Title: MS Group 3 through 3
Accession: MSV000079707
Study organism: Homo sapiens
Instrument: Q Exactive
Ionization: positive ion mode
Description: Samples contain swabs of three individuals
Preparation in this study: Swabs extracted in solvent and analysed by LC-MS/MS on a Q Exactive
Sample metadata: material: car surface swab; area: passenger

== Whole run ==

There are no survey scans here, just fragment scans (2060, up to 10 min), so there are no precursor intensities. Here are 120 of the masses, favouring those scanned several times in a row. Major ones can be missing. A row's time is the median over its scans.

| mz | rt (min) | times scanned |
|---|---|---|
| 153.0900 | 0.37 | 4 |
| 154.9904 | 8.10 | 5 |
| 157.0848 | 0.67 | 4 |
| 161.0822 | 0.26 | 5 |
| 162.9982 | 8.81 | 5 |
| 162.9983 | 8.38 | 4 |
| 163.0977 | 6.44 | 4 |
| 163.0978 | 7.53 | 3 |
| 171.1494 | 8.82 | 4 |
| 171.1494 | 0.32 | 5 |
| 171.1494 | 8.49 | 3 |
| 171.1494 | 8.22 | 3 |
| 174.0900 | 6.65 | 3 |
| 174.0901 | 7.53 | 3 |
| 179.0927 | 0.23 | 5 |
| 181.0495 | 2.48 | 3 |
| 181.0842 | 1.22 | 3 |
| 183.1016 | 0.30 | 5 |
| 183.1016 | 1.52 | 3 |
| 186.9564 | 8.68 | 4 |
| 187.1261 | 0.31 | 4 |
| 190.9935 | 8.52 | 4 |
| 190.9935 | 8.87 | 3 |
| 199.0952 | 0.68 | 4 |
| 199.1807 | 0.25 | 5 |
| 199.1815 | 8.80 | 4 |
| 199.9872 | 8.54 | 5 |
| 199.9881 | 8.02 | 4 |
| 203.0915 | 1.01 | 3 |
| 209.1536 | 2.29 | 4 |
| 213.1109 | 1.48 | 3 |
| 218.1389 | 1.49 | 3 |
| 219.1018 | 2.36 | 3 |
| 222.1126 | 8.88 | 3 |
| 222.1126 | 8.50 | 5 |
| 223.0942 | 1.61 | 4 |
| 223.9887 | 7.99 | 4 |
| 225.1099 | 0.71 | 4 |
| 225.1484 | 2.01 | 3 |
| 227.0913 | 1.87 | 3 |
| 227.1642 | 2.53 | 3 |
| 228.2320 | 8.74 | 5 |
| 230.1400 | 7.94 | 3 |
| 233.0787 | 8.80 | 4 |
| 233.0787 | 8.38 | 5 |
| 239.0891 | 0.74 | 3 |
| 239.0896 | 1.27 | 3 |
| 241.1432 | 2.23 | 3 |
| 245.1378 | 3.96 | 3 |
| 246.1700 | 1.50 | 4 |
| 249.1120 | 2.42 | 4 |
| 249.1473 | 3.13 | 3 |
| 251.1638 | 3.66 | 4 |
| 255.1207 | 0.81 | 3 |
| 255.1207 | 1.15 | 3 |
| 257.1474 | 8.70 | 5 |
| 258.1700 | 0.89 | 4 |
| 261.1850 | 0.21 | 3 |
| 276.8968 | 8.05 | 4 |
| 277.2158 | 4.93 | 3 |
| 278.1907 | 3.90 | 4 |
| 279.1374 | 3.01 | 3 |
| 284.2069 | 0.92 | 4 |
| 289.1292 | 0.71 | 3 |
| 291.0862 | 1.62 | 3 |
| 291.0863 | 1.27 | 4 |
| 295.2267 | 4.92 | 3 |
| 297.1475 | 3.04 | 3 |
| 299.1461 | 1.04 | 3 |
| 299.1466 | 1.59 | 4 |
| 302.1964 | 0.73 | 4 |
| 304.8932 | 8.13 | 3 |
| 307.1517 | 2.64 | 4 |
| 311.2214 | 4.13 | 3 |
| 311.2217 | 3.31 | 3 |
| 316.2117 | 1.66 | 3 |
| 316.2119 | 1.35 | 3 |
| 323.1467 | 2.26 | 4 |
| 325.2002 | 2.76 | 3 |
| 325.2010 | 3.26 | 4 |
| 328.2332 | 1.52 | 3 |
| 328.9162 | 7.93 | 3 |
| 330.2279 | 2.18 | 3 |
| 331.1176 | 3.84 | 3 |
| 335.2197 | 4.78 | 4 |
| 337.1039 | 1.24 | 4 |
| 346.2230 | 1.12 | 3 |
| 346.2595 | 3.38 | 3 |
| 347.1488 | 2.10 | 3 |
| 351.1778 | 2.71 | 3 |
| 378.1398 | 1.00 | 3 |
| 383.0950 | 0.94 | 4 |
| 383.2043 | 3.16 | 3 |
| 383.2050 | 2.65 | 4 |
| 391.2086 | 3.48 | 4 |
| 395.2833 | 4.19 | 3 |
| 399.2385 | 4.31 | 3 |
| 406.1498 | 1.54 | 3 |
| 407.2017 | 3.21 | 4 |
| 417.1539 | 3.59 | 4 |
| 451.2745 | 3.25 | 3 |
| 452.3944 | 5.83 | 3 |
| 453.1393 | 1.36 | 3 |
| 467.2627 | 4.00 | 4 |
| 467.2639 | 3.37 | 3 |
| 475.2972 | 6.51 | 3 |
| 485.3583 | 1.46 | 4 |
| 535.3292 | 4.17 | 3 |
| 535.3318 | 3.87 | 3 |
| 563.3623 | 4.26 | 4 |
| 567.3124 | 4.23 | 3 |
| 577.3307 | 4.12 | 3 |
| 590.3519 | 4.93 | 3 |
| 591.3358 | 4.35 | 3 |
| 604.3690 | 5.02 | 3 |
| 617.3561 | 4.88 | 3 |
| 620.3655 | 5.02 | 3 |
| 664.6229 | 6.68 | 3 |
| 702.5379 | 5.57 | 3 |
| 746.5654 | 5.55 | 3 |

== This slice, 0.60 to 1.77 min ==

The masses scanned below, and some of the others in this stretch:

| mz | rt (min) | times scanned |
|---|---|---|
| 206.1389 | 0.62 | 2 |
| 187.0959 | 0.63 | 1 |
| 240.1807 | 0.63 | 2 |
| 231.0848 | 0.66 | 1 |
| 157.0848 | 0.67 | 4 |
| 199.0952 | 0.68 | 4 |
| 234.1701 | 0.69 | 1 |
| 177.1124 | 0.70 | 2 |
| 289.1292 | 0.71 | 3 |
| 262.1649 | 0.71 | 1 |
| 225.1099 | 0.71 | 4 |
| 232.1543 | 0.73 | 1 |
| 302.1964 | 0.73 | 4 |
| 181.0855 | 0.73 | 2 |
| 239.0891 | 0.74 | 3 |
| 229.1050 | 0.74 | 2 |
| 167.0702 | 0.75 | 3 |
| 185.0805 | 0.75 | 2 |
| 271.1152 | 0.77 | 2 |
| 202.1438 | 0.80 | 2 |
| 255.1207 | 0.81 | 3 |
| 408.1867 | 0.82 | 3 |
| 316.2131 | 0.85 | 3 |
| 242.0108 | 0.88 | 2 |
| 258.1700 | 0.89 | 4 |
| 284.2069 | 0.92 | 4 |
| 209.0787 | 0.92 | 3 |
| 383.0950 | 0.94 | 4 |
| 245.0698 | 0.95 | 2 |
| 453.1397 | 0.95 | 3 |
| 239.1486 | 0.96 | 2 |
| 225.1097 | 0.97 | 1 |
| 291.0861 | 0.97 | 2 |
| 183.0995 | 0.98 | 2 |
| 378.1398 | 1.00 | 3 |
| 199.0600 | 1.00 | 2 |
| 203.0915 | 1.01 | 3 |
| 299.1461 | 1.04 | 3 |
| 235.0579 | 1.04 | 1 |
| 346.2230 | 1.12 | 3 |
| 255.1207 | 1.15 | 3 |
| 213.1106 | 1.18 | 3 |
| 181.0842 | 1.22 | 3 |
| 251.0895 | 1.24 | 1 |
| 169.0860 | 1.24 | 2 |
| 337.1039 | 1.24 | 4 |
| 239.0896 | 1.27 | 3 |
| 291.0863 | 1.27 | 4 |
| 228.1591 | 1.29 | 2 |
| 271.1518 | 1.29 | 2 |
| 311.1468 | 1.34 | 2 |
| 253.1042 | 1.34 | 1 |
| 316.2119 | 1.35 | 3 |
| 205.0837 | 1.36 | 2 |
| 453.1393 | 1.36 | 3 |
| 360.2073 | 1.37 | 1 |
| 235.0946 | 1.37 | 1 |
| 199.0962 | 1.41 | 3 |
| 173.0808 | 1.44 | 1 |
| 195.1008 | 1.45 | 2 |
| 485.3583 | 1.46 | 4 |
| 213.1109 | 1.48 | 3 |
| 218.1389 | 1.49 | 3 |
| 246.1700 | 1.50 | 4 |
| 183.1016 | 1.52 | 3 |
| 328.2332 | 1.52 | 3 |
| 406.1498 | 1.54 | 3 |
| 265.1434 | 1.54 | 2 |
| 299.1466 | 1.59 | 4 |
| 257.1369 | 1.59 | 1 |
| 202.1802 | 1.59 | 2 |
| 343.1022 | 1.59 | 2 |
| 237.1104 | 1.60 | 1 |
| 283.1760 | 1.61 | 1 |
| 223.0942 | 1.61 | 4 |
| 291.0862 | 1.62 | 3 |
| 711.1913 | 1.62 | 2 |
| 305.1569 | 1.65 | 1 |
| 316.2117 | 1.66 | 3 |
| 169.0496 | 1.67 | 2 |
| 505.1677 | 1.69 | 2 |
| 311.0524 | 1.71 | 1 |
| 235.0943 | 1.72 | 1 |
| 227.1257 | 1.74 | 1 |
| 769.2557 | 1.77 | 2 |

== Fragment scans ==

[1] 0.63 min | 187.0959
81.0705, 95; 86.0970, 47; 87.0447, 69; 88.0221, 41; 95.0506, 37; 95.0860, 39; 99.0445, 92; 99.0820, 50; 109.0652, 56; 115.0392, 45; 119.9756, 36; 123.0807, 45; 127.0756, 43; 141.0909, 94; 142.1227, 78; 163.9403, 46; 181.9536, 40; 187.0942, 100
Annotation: Mass differences fit CH2O2 to 141.0909, C2H4O2 to 127.0756. Low-mass fragments fit 141.0909 C8H13O2+, 127.0756 C7H11O2+, 115.0392 C5H7O3+, 109.0652 C7H9O+, 99.0445 C5H7O2+, 95.0860 C7H11+, 87.0447 C4H7O2+, 81.0705 C6H9+.

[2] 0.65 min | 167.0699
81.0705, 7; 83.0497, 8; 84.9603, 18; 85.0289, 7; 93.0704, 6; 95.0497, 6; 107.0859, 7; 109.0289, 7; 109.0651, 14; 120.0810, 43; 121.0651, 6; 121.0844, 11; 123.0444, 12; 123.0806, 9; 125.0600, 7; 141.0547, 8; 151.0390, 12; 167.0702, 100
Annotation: Mass differences fit C2H2O to 125.0600, CH2O2 to 121.0651, C2H2O3 to 93.0704, C3H2O3 to 81.0705. Low-mass fragments fit 141.0547 C7H9O3+, 125.0600 C7H9O2+, 123.0444 C7H7O2+, 121.0651 C8H9O+, 109.0651 C7H9O+, 109.0289 C6H5O2+, 107.0859 C8H11+, 95.0497 C6H7O+, 93.0704 C7H9+, 85.0289 C4H5O2+, 83.0497 C5H7O+, 81.0705 C6H9+.

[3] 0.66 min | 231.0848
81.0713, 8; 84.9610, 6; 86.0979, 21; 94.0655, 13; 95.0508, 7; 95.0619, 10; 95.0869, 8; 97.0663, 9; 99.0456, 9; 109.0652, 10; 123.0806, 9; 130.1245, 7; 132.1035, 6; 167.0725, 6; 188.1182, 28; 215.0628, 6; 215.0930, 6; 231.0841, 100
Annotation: Low-mass fragments fit 109.0652 C7H9O+, 94.0655 C6H8N+.

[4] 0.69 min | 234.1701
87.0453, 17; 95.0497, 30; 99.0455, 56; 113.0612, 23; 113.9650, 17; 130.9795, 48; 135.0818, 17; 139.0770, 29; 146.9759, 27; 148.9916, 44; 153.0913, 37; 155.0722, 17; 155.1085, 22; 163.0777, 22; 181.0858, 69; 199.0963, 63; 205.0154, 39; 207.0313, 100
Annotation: C11H24NO4+; most likely C11H20O4 as [M+NH4]+. No structure assigned. Some main peaks are unassigned, so the spectrum may be mixed.

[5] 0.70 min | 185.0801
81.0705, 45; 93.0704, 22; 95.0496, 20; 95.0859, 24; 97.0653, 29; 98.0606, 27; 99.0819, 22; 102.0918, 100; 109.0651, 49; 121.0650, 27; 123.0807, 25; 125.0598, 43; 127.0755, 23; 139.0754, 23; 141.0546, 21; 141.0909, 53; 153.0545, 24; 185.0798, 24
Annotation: C9H13O4+; most likely C9H12O4 as [M+H]+. No structure assigned. (p = 0.80).
Candidates for C9H12O4 [M+H]+, with the chance of each:
Vanylglycol, COc1cc(C(O)CO)ccc1O: 0.16
something else: 0.84
Peak formulas, by exact mass:
185.0798 C9H13O4+ precursor
153.0545 C8H9O3+ (loss of CH4O)
141.0909 C8H13O2+ (loss of CO2)
141.0546 C7H9O3+ (loss of C2H4O)
139.0754 C8H11O2+ (loss of CH2O2)
127.0755 C7H11O2+ (loss of C2H2O2)
125.0598 C7H9O2+ (loss of C2H4O2)
121.0650 C8H9O+ (loss of CH2O2 + H2O)
109.0651 C7H9O+ (loss of C2H4O3)
97.0653 C6H9O+ (loss of C3H4O3)
95.0859 C7H11+ (loss of C2H2O4)
95.0496 C6H7O+ (loss of C3H6O3)
93.0704 C7H9+ (loss of C2H4O4)
81.0705 C6H9+

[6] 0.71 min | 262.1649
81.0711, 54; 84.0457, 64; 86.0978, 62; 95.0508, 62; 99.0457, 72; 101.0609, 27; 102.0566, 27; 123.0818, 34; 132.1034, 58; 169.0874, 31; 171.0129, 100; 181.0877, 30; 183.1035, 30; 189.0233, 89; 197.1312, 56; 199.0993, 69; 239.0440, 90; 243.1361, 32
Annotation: Ion formula probably C12H24NO5+. This ion alone may not settle the call.

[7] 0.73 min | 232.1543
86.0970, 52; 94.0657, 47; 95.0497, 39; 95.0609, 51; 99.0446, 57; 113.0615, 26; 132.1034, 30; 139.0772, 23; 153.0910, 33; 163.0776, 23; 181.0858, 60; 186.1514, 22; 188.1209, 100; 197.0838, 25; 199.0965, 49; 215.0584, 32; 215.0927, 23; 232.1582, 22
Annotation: Ion formula probably C11H22NO4+. Some main peaks are unassigned, so the spectrum may be mixed.

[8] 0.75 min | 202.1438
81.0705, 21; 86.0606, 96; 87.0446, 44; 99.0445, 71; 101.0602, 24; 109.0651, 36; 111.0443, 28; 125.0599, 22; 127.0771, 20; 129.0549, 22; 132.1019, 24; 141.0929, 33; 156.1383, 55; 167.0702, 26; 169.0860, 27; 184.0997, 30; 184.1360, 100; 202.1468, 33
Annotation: C10H20NO3+; most likely C10H19NO3 as [M+H]+. No structure assigned. (p = 0.96).
Peak formulas, by exact mass:
156.1383 C9H18NO+ (loss of CH2O2)
132.1019 C6H14NO2+ (loss of C4H6O)
129.0549 C6H9O3+ (loss of C4H11N)
125.0599 C7H9O2+
111.0443 C6H7O2+
109.0651 C7H9O+
101.0602 C5H9O2+
99.0445 C5H7O2+
87.0446 C4H7O2+
86.0606 C4H8NO+
81.0705 C6H9+

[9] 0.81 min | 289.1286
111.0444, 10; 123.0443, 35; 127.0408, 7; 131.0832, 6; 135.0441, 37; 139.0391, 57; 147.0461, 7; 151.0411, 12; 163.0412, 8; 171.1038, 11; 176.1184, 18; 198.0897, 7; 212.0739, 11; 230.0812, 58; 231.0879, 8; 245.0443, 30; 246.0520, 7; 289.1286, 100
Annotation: C14H17N4O3+; most likely C14H16N4O3 as [M+H]+. No structure assigned. (p = 0.75).
Peak formulas, by exact mass:
289.1286 C14H17N4O3+ precursor
231.0879 C11H11N4O2+ (loss of C3H6O)
230.0812 C13H12NO3+ (loss of CH5N3)
198.0897 C11H10N4+•
176.1184 C10H14N3+
171.1038 C12H13N+•
139.0391 C7H7O3+
135.0441 C8H7O2+
127.0408 C9H5N+•
123.0443 C7H7O2+
111.0444 C6H7O2+

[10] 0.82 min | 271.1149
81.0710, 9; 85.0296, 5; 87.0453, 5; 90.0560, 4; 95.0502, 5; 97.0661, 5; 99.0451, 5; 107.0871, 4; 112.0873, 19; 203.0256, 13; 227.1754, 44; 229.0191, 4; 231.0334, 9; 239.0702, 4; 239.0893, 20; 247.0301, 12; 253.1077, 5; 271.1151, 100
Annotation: Mass differences fit CH4O to 239.0893. Low-mass fragments fit 112.0873 C5H10N3+.

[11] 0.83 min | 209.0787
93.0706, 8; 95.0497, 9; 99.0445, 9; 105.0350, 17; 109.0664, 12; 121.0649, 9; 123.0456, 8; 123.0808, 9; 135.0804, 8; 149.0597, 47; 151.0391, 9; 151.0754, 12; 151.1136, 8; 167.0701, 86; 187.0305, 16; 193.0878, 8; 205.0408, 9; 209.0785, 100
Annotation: Ion formula probably C9H14NaO4+. A better scan would help confirm this. (p = 0.72).
Peak formulas, by exact mass:
209.0785 C9H14NaO4+ precursor
167.0701 C9H11O3+
151.0754 C9H11O2+
149.0597 C9H9O2+
121.0649 C8H9O+
99.0445 C5H7O2+
95.0497 C6H7O+
93.0706 C7H9+

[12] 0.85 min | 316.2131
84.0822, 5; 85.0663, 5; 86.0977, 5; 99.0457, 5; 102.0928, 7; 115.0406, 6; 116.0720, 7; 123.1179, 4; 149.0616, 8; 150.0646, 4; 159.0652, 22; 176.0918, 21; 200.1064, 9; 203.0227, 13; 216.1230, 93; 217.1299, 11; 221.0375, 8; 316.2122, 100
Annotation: Ion formula probably C16H30NO5+. A better scan would help confirm this. (p = 0.60).
Candidates for C16H29NO5 [M+H]+, with the chance of each:
COC(=O)CCC(=O)OCCN1C(C)(C)CC(O)CC1(C)C: 0.23
something else: 0.77
Peak formulas, by exact mass:
316.2122 C16H30NO5+ precursor
216.1230 C10H18NO4+
200.1064 C13H14NO+
176.0918 C7H14NO4+
159.0652 C7H11O4+
123.1179 C9H15+

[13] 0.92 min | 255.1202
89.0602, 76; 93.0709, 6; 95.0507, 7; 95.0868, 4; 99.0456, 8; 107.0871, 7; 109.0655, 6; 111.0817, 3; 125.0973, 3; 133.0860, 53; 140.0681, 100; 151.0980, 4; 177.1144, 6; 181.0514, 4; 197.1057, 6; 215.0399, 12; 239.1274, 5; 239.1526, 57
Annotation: Low-mass fragments fit 89.0602 C4H9O2+.

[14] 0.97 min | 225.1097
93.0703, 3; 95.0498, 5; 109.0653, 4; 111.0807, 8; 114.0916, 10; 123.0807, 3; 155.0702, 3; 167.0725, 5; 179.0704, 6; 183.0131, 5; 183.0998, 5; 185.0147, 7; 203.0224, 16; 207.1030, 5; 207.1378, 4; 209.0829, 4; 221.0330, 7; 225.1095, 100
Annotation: C10H18NaO4+; most likely C10H18O4 as [M+Na]+. No structure assigned.

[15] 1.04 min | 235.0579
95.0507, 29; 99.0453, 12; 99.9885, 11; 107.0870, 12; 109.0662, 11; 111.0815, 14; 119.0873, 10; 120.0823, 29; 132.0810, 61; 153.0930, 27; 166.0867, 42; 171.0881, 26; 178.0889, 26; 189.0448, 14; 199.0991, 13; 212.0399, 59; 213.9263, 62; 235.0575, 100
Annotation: Unassigned.

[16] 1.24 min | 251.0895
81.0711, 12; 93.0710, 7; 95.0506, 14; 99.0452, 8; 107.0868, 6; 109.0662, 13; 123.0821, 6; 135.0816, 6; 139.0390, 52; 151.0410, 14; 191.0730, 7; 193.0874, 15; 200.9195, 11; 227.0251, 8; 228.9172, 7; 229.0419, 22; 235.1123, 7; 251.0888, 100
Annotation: Ion formula probably C11H16NaO5+. This ion alone may not settle the call.

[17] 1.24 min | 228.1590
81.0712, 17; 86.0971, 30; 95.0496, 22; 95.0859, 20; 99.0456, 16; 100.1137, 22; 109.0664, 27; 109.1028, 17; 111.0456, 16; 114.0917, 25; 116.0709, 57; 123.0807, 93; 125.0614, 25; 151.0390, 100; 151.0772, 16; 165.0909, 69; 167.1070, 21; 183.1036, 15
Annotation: The ion is C12H22NO3+. A better scan would help confirm this.

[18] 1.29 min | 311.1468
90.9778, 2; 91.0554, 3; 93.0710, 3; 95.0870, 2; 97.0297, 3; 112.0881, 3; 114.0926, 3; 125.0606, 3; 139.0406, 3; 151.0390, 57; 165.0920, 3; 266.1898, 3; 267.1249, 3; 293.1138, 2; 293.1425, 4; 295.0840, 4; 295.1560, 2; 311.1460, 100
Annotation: Ion formula probably C14H24NaO6+. This spectrum alone may not be enough to confirm it. (p = 0.70).
Peak formulas, by exact mass:
311.1460 C14H24NaO6+ precursor
165.0920 C10H13O2+
151.0390 C8H7O3+
125.0606 C7H9O2+

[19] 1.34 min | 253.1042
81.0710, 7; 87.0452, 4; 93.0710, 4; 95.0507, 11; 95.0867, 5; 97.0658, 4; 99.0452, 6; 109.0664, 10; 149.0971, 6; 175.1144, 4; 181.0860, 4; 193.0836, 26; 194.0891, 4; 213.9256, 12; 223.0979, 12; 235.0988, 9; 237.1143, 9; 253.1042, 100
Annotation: C11H18NaO5+; most likely C11H18O5 as [M+Na]+. No structure assigned.

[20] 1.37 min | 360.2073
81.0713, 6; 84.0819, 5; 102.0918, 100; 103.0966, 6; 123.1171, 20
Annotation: Low-mass fragments fit 123.1171 C9H15+, 102.0918 C5H12NO+. Formula candidates: C23H26N3O+ 0.31.

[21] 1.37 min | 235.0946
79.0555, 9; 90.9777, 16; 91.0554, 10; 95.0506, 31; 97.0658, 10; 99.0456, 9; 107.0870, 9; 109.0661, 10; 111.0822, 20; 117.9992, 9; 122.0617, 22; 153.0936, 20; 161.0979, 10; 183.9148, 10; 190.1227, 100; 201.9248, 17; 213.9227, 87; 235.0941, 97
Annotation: Ion formula probably C11H16NaO4+. This ion alone may not settle the call. Some main peaks are unassigned, so the spectrum may be mixed.

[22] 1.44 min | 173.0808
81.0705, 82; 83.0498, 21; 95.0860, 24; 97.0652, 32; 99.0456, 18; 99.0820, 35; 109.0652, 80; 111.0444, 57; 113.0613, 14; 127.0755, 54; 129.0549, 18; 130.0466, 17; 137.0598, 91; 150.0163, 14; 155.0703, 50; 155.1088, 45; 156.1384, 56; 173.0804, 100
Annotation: C8H13O4+; most likely C8H12O4 as [M+H]+. No structure assigned. (p = 0.78).
Peak formulas, by exact mass:
173.0804 C8H13O4+ precursor
155.0703 C8H11O3+ (loss of H2O)
137.0598 C8H9O2+ (loss of 2 H2O)
129.0549 C6H9O3+ (loss of C2H4O)
127.0755 C7H11O2+ (loss of CH2O2)
111.0444 C6H7O2+ (loss of C2H6O2)
109.0652 C7H9O+ (loss of CH2O2 + H2O)
97.0652 C6H9O+ (loss of C2H4O3)
95.0860 C7H11+ (loss of CH2O4)
83.0498 C5H7O+ (loss of C3H6O3)
81.0705 C6H9+ (loss of C2H4O4)

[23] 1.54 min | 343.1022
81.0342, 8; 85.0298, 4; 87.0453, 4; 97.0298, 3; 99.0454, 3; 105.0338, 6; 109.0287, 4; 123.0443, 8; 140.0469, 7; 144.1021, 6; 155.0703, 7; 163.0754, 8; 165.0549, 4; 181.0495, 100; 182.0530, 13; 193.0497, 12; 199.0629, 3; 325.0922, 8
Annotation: Tentatively COc1cc(C(=O)OCC2OC(O)C(O)C(O)C2O)cc(OC)c1O or a related isomer (C15H20O10, [M+H-H2O]+). (p = 0.54). Likely class: Tannins.
Peak formulas, by exact mass:
325.0922 C15H17O8+ (loss of H2O)
193.0497 C10H9O4+
181.0495 C9H9O4+
165.0549 C9H9O3+
163.0754 C10H11O2+
155.0703 C8H11O3+
123.0443 C7H7O2+
109.0287 C6H5O2+
105.0338 C7H5O+
81.0342 C5H5O+

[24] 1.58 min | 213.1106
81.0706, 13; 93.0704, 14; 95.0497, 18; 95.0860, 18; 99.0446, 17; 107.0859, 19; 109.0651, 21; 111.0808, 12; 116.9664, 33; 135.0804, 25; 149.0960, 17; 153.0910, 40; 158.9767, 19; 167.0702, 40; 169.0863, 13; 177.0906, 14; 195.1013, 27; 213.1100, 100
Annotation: Ion formula probably C9H18NaO4+. This spectrum alone may not be enough to confirm it.

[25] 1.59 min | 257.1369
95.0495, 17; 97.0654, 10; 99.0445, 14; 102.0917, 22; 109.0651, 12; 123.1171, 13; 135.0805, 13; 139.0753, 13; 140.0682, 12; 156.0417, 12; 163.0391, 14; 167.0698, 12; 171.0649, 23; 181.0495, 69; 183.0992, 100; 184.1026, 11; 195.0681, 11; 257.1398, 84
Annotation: Low-mass fragments fit 123.1171 C9H15+, 109.0651 C7H9O+, 102.0917 C5H12NO+, 99.0445 C5H7O2+, 95.0495 C6H7O+.

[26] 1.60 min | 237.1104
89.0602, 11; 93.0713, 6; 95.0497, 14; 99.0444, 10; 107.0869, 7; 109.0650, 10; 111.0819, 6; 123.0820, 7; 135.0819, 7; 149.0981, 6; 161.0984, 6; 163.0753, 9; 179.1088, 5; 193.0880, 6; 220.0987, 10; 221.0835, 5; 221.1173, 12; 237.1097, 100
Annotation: Ion formula probably C11H18NaO4+. This spectrum alone may not be enough to confirm it.

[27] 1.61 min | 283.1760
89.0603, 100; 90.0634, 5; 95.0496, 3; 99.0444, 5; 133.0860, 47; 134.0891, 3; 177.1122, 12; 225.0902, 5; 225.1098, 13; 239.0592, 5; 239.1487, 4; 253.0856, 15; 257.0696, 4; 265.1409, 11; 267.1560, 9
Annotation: Likely Hexaethylene glycol, OCCOCCOCCOCCOCCOCCO (C12H26O7, [M+H]+). (p = 0.85). Likely class: Organooxygen compounds.
Candidates for C12H26O7 [M+H]+, with the chance of each:
Hexaethylene glycol, OCCOCCOCCOCCOCCOCCO: 0.85
something else: 0.15
Peak formulas, by exact mass:
239.1487 C10H23O6+ (loss of C2H4O)
177.1122 C8H17O4+ from *CCOCCOCCOCCO
99.0444 C5H7O2+
89.0603 C4H9O2+ from *CCOCCO

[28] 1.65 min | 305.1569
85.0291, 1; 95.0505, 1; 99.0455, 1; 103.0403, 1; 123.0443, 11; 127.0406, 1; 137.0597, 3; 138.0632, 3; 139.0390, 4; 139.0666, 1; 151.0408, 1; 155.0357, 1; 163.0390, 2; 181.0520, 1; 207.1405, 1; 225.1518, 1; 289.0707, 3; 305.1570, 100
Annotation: Comes out with scan 27, and together they fit one molecule, C12H26O7, as [M+H]+ there and [M+Na]+ here. Likely Hexaethylene glycol, OCCOCCOCCOCCOCCOCCO (C12H26O7, [M+Na]+). (p = 0.81). Likely class: Organooxygen compounds. This ion alone may not settle the call.
Peak formulas, by exact mass:
305.1570 C12H26NaO7+ precursor
139.0390 C7H7O3+
137.0597 C8H9O2+
123.0443 C7H7O2+
85.0291 C4H5O2+

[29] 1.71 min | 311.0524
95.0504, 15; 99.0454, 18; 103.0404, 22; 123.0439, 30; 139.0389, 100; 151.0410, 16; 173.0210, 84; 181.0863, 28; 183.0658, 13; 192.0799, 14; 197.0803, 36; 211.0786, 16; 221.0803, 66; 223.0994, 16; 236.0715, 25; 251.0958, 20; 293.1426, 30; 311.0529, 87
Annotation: The ion is C15H12NaO6+. This ion alone may not settle the call.

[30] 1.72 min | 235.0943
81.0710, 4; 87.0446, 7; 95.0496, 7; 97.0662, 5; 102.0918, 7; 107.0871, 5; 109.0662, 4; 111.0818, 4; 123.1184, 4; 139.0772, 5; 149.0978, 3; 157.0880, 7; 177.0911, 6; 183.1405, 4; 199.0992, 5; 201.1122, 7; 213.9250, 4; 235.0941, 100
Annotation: Low-mass fragments fit 102.0918 C5H12NO+, 95.0496 C6H7O+, 87.0446 C4H7O2+.

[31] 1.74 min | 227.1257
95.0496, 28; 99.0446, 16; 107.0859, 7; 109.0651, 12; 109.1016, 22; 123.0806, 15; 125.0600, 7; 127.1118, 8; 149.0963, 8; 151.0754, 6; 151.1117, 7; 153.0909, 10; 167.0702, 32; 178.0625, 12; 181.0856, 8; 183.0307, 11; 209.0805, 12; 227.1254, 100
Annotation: Low-mass fragments fit 151.1117 C10H15O+, 127.1118 C8H15O+.

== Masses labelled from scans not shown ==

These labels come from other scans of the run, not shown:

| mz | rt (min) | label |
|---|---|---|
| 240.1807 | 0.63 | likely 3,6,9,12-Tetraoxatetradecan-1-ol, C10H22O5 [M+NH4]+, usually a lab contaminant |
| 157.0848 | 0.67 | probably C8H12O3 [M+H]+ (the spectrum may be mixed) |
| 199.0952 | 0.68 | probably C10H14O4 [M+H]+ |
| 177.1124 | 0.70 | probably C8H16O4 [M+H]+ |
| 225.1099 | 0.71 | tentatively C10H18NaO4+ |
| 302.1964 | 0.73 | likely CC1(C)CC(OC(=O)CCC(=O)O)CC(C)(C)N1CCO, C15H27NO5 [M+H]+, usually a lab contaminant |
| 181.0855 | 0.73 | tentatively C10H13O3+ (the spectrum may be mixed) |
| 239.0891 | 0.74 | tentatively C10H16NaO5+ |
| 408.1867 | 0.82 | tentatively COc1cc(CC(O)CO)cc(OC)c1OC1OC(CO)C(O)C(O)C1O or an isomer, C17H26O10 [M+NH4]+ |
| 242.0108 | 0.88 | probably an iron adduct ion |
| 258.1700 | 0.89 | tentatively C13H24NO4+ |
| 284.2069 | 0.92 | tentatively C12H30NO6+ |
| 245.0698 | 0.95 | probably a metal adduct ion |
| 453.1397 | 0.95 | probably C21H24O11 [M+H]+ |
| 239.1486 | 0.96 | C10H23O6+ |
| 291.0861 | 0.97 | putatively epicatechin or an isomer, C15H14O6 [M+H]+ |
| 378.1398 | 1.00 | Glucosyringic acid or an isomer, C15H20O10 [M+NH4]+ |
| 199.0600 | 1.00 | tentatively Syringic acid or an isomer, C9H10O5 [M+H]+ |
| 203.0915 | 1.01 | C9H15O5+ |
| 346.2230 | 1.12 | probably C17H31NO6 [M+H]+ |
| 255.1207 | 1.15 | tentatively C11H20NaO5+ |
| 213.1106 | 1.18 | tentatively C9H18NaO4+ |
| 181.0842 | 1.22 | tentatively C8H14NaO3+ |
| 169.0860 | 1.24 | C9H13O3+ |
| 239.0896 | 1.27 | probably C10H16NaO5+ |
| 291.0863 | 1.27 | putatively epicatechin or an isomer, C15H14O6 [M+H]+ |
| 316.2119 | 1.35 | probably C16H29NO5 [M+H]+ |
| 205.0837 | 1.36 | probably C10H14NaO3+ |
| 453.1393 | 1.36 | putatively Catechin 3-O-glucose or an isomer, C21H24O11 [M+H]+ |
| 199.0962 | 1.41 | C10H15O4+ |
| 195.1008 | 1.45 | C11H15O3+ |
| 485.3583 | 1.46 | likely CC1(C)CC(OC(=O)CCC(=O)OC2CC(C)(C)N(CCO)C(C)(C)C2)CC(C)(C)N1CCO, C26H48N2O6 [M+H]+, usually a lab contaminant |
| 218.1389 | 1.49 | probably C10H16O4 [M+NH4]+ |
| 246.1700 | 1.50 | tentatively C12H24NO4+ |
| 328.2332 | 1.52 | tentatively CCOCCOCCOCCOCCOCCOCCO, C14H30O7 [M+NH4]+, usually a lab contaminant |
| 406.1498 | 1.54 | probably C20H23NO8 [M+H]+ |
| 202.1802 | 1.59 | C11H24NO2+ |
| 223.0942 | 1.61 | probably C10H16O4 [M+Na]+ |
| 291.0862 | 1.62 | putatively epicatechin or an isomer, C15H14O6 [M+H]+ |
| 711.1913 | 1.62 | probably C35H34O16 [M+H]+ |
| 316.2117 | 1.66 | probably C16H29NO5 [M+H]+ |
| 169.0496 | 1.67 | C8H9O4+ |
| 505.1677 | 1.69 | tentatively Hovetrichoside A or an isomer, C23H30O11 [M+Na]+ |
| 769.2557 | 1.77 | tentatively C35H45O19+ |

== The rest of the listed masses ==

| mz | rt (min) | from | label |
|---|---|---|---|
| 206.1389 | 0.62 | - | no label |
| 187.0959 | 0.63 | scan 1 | no label |
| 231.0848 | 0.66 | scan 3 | no label |
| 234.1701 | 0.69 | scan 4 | probably C11H20O4 [M+NH4]+ (the spectrum may be mixed) |
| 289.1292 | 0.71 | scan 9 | probably C14H16N4O3 [M+H]+ |
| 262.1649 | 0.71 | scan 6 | tentatively C12H24NO5+ |
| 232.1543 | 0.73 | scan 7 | tentatively C11H22NO4+ (the spectrum may be mixed) |
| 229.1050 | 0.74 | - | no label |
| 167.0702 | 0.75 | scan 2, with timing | probably [M+H-H2O]+ of the molecule that gives 185.0805 (C9H12O4) |
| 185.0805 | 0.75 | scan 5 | probably C9H12O4 [M+H]+ |
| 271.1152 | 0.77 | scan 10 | no label |
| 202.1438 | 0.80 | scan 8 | probably C10H19NO3 [M+H]+ |
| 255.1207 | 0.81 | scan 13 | no label |
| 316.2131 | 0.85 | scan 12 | tentatively C16H30NO5+ |
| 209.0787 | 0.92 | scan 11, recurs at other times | tentatively C9H14NaO4+ (perhaps background, or a peak's tail) |
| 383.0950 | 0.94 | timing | probably [M+Na]+ of the molecule that gives 378.1398 (Glucosyringic acid or an isomer) |
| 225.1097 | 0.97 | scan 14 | probably C10H18O4 [M+Na]+ |
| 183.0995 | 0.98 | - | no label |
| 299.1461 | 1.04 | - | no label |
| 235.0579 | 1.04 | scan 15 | no label |
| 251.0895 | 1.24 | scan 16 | tentatively C11H16NaO5+ |
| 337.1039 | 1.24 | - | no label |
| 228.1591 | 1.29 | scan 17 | probably C12H22NO3+ |
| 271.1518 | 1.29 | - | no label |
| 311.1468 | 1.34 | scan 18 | tentatively C14H24NaO6+ |
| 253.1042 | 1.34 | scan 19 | probably C11H18O5 [M+Na]+ |
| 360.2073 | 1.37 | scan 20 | no label |
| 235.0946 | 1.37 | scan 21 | tentatively C11H16NaO4+ (the spectrum may be mixed) |
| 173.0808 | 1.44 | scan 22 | probably C8H12O4 [M+H]+ |
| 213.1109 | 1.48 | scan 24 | tentatively C9H18NaO4+ |
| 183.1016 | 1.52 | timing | probably [M+H-H2O]+ of the molecule that gives 218.1389 (C10H16O4) |
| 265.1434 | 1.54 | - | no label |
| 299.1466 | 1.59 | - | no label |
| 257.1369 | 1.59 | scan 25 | no label |
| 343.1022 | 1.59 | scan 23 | tentatively COc1cc(C(=O)OCC2OC(O)C(O)C(O)C2O)cc(OC)c1O or an isomer, C15H20O10 [M+H-H2O]+ |
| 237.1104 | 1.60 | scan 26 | tentatively C11H18NaO4+ |
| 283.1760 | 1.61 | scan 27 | likely Hexaethylene glycol, C12H26O7 [M+H]+, usually a lab contaminant |
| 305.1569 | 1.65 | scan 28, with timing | probably [M+Na]+ of the molecule that gives 283.1760 (likely Hexaethylene glycol), usually a lab contaminant |
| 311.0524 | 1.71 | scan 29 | probably C15H12NaO6+ |
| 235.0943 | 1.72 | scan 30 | no label |
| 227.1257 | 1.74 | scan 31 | no label |

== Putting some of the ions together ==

- At 0.75 min, 2 masses probably come from one molecule, C9H12O4: 185.0805 [M+H]+ and 167.0702 [M+H-H2O]+.
- At 1.00 min, 2 masses probably come from one molecule, Glucosyringic acid or an isomer (C15H20O10): 378.1398 [M+NH4]+ and 383.0950 [M+Na]+.
- At 1.49 min, 2 masses probably come from one molecule, C10H16O4: 218.1389 [M+NH4]+ and 183.1016 [M+H-H2O]+.
- At 1.61 min, 2 masses probably come from one molecule, likely Hexaethylene glycol (C12H26O7), usually a lab contaminant: 283.1760 [M+H]+ and 305.1569 [M+Na]+.